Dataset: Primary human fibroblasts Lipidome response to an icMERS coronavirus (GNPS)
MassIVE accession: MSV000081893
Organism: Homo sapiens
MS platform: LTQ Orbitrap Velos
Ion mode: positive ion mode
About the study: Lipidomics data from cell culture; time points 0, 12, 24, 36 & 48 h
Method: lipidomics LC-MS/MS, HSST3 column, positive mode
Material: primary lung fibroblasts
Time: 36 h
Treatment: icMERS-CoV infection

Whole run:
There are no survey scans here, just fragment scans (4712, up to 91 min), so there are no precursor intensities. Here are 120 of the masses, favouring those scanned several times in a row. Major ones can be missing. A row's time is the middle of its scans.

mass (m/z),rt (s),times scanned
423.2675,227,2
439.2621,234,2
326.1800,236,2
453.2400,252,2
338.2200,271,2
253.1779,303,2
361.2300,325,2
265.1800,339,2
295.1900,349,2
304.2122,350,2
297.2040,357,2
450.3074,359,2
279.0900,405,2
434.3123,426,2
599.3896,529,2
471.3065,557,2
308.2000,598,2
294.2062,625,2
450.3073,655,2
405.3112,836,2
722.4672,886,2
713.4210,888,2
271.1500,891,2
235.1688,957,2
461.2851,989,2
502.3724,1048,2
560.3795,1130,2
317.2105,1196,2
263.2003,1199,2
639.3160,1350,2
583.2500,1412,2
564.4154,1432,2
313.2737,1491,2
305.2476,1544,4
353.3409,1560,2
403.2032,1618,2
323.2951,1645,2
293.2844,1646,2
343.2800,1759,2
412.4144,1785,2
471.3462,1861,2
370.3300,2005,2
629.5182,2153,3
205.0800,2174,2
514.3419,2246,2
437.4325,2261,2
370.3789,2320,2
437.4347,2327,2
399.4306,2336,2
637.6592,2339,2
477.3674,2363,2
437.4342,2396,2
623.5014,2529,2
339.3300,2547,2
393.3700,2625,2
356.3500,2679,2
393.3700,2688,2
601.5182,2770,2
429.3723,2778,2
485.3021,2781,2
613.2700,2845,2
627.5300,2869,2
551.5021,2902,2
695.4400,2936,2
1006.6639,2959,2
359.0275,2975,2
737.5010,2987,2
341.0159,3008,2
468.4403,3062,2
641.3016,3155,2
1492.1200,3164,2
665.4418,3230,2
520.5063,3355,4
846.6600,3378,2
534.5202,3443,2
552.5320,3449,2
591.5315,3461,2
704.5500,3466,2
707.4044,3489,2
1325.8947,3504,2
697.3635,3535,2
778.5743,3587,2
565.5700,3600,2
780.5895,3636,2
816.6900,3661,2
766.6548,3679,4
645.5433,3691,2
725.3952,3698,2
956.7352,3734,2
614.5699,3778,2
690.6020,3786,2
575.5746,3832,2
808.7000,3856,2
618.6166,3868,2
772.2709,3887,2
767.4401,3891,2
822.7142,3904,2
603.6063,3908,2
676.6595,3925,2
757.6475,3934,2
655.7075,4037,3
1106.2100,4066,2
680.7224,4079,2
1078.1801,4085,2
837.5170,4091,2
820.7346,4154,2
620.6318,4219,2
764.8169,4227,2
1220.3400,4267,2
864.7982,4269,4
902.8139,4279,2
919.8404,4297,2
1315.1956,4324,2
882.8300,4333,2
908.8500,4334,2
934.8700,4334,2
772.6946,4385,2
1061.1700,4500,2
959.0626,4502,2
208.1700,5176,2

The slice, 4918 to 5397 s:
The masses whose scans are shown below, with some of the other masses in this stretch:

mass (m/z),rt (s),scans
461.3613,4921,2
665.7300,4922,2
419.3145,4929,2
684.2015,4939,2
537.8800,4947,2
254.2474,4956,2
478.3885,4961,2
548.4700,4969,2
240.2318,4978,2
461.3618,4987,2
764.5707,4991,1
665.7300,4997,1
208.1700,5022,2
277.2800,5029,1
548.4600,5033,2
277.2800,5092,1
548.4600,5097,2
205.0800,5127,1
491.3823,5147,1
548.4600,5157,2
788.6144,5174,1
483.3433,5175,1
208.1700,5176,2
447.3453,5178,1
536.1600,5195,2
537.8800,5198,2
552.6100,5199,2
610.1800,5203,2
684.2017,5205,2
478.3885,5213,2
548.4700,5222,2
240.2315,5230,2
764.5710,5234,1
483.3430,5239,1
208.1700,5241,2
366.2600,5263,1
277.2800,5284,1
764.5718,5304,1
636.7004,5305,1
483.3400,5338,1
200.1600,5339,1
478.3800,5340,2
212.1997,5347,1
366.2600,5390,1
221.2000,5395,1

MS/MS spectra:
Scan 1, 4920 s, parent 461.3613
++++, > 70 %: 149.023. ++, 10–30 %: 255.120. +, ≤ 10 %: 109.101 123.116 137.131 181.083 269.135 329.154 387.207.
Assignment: Ion C29H49O4+, likely [M+H]+ of C29H48O4; structure open. Likely class: Benzene and substituted derivatives. A better scan would help confirm this.
Annotated peaks: 109.101 = C8H13+; 123.116 = C9H15+; 137.131 = C10H17+; 149.023 = C8H5O3+
Chance of each structure for C29H48O4 [M+H]+: 1-O-decyl 2-O-undecyl benzene-1,2-dicarboxylate, CCCCCCCCCCCOC(=O)c1ccccc1C(=O)OCCCCCCCCCC 0.16; 2-henicosoxycarbonylbenzoic acid, CCCCCCCCCCCCCCCCCCCCCOC(=O)c1ccccc1C(=O)O 0.06; 1-O-decyl 2-O-(9-methyldecyl) benzene-1,2-dicarboxylate, CCCCCCCCCCOC(=O)c1ccccc1C(=O)OCCCCCCCCC(C)C 0.03; not listed 0.75

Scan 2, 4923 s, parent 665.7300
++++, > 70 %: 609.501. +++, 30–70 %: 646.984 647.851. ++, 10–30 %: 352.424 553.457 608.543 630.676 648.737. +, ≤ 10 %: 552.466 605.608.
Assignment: Reads as inorganic or metal-containing ion. A better scan would help confirm this.

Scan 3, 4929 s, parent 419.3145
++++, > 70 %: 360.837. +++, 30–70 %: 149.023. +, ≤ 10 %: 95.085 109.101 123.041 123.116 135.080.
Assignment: Ion C26H43O4+, likely [M+H]+ of C26H42O4; structure open. Some main peaks are unassigned, so the spectrum may be mixed.

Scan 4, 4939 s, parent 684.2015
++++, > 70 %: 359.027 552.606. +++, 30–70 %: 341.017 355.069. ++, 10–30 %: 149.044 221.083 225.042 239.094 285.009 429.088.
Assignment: Reads as siloxane background ion.

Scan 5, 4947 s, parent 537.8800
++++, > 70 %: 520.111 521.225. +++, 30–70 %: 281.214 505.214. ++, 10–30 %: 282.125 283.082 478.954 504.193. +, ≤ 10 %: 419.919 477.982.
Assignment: Reads as inorganic or metal-containing ion. A better scan would help confirm this.

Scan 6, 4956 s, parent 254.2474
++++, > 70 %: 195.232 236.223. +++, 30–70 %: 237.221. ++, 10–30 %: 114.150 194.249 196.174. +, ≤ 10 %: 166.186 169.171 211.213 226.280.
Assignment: Tentative composition C16H32NO+. Some main peaks are unassigned, so the spectrum may be mixed.

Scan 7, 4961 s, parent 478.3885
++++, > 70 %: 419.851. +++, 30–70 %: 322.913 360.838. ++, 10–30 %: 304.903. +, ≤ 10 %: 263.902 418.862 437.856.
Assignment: Tentative composition C29H52NO4+. A better scan would help confirm this. Some main peaks are unassigned, so the spectrum may be mixed.

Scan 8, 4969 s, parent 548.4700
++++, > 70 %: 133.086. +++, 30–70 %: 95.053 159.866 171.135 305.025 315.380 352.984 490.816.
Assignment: Tentative composition C34H62NO4+. A better scan would help confirm this.

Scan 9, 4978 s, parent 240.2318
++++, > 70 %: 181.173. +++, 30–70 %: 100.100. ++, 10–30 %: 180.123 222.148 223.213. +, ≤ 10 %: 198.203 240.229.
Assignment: Tentative composition C15H30NO+. A better scan would help confirm this. Some main peaks are unassigned, so the spectrum may be mixed.

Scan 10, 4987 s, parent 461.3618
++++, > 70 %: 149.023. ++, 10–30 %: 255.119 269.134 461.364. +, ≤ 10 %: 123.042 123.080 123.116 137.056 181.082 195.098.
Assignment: Ion C29H49O4+, likely [M+H]+ of C29H48O4; structure open. Likely class: Benzene and substituted derivatives. A better scan would help confirm this.
Annotated peaks: 123.080 = C8H11O+; 123.116 = C9H15+; 149.023 = C8H5O3+; 461.364 = C29H49O4+ precursor
Chance of each structure for C29H48O4 [M+H]+: 1-O-decyl 2-O-undecyl benzene-1,2-dicarboxylate, CCCCCCCCCCCOC(=O)c1ccccc1C(=O)OCCCCCCCCCC 0.11; 2-henicosoxycarbonylbenzoic acid, CCCCCCCCCCCCCCCCCCCCCOC(=O)c1ccccc1C(=O)O 0.10; not listed 0.79

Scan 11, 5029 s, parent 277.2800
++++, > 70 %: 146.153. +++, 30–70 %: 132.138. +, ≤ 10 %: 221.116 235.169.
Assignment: Unknown.

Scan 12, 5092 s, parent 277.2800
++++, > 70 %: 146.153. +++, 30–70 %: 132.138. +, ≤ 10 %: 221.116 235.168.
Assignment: No confident match or formula.

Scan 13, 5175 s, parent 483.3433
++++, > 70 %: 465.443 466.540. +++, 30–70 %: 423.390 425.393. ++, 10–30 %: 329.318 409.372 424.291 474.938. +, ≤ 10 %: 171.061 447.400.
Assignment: Tentative composition C29H48NaO4+. Another ion of the same compound would help confirm this.

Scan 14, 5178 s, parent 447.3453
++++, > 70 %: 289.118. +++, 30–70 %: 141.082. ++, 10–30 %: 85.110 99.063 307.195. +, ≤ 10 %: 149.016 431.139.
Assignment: Tentative composition C28H47O4+. Some main peaks are unassigned, so the spectrum may be mixed.

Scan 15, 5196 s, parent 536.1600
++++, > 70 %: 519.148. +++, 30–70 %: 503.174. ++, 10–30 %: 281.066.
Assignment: Reads as siloxane background ion. A better scan would help confirm this.

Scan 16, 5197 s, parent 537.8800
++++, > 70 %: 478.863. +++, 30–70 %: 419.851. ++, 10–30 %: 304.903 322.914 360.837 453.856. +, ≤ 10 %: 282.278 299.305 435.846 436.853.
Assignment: Reads as inorganic or metal-containing ion.

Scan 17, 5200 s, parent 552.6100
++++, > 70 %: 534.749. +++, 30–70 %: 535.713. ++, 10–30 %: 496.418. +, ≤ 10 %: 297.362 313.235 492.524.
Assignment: Tentative composition C37H78NO+. A better scan would help confirm this.

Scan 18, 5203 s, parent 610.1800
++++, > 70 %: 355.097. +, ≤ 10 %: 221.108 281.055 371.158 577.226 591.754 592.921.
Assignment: Reads as siloxane background ion. A better scan would help confirm this.

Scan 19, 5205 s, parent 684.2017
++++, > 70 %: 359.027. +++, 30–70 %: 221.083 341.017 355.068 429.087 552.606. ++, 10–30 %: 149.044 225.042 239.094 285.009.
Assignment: Reads as siloxane background ion.

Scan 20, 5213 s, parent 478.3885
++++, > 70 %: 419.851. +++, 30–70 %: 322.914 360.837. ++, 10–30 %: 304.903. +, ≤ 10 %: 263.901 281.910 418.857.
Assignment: Tentative composition C29H52NO4+. Another ion of the same compound would help confirm this. Some main peaks are unassigned, so the spectrum may be mixed.

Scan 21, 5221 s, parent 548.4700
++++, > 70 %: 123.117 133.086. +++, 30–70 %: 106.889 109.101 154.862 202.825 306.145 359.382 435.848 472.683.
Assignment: Tentative composition C34H62NO4+. A better scan would help confirm this.

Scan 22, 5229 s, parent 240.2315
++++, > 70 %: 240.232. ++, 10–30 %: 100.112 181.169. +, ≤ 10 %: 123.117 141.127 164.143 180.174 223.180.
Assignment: Tentative composition C15H30NO+.

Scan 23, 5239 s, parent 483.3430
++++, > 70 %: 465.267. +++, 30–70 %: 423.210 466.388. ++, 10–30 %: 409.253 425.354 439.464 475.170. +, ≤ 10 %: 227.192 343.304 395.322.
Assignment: Tentative composition C29H48NaO4+. Another ion of the same compound would help confirm this.

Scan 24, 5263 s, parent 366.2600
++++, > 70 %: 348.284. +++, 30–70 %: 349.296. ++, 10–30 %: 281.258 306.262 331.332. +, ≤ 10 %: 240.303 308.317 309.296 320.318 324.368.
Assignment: Tentative composition C21H36NO4+. A better scan would help confirm this. Some main peaks are unassigned, so the spectrum may be mixed.

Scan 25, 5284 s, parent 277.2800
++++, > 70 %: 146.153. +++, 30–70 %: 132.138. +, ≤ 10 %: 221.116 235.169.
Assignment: No annotation.

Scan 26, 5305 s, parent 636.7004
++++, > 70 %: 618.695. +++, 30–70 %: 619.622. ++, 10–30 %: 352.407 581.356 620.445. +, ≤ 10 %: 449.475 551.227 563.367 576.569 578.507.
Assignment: Tentative composition C43H90NO+.
Annotated peaks: 618.695 = C43H88N+ (H2O lost)

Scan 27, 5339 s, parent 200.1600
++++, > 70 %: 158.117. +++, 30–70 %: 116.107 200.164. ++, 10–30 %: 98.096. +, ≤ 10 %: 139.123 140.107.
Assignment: Not annotated.

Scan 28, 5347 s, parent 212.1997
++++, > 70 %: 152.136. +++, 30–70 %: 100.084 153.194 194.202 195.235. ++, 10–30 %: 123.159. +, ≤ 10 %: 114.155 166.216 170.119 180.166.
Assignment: Tentative composition C13H26NO+. A better scan would help confirm this. Some main peaks are unassigned, so the spectrum may be mixed.

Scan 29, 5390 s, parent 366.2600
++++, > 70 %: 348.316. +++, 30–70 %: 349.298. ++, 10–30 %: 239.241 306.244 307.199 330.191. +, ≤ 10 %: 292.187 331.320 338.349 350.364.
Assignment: Tentative composition C21H36NO4+. A better scan would help confirm this. Some main peaks are unassigned, so the spectrum may be mixed.

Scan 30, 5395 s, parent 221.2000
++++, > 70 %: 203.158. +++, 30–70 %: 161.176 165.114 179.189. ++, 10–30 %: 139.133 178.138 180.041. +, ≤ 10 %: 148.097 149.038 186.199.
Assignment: Precursor loses C2H2O to 179.189.

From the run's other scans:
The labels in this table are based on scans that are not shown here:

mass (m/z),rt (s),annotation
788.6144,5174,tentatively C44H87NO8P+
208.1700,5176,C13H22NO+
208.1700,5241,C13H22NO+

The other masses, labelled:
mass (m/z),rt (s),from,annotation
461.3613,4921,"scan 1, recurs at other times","probably C29H48O4 [M+H]+ (perhaps background, or a peak's tail)"
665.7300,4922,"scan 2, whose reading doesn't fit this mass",not assigned
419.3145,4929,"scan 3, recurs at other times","probably C26H42O4 [M+H]+ (the spectrum may be mixed) (perhaps background, or a peak's tail)"
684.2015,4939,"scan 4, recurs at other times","probably a siloxane background ion (perhaps background, or a peak's tail)"
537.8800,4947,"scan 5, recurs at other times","probably an inorganic or metal-containing ion (perhaps background, or a peak's tail)"
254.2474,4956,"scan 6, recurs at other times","tentatively C16H32NO+ (the spectrum may be mixed) (perhaps background, or a peak's tail)"
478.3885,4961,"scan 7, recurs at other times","tentatively C29H52NO4+ (the spectrum may be mixed) (perhaps background, or a peak's tail)"
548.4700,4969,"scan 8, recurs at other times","tentatively C34H62NO4+ (perhaps background, or a peak's tail)"
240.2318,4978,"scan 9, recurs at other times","tentatively C15H30NO+ (the spectrum may be mixed) (perhaps background, or a peak's tail)"
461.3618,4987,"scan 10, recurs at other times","probably C29H48O4 [M+H]+ (perhaps background, or a peak's tail)"
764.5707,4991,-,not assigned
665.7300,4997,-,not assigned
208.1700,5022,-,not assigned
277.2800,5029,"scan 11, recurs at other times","not assigned (perhaps background, or a peak's tail)"
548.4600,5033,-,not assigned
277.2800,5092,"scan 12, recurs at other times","not assigned (perhaps background, or a peak's tail)"
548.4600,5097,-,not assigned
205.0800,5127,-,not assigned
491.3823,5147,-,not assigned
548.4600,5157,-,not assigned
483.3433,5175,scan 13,tentatively C29H48NaO4+
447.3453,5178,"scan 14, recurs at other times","tentatively C28H47O4+ (the spectrum may be mixed) (perhaps background, or a peak's tail)"
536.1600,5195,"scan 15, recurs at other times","probably a siloxane background ion (perhaps background, or a peak's tail)"
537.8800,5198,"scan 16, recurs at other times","probably an inorganic or metal-containing ion (perhaps background, or a peak's tail)"
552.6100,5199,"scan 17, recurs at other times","tentatively C37H78NO+ (perhaps background, or a peak's tail)"
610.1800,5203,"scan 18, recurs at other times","probably a siloxane background ion (perhaps background, or a peak's tail)"
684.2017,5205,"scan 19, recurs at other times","probably a siloxane background ion (perhaps background, or a peak's tail)"
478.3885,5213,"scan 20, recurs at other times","tentatively C29H52NO4+ (the spectrum may be mixed) (perhaps background, or a peak's tail)"
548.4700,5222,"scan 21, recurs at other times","tentatively C34H62NO4+ (perhaps background, or a peak's tail)"
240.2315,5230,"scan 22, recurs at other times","tentatively C15H30NO+ (perhaps background, or a peak's tail)"
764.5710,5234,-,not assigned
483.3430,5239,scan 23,tentatively C29H48NaO4+
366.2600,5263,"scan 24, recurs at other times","tentatively C21H36NO4+ (the spectrum may be mixed) (perhaps background, or a peak's tail)"
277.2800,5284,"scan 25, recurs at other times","not assigned (perhaps background, or a peak's tail)"
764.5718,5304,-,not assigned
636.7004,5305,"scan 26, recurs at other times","tentatively C43H90NO+ (perhaps background, or a peak's tail)"
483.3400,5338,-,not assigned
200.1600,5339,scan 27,not assigned
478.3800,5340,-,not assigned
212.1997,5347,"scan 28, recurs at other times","tentatively C13H26NO+ (the spectrum may be mixed) (perhaps background, or a peak's tail)"
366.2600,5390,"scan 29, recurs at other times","tentatively C21H36NO4+ (the spectrum may be mixed) (perhaps background, or a peak's tail)"
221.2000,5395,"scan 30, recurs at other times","not assigned (perhaps background, or a peak's tail)"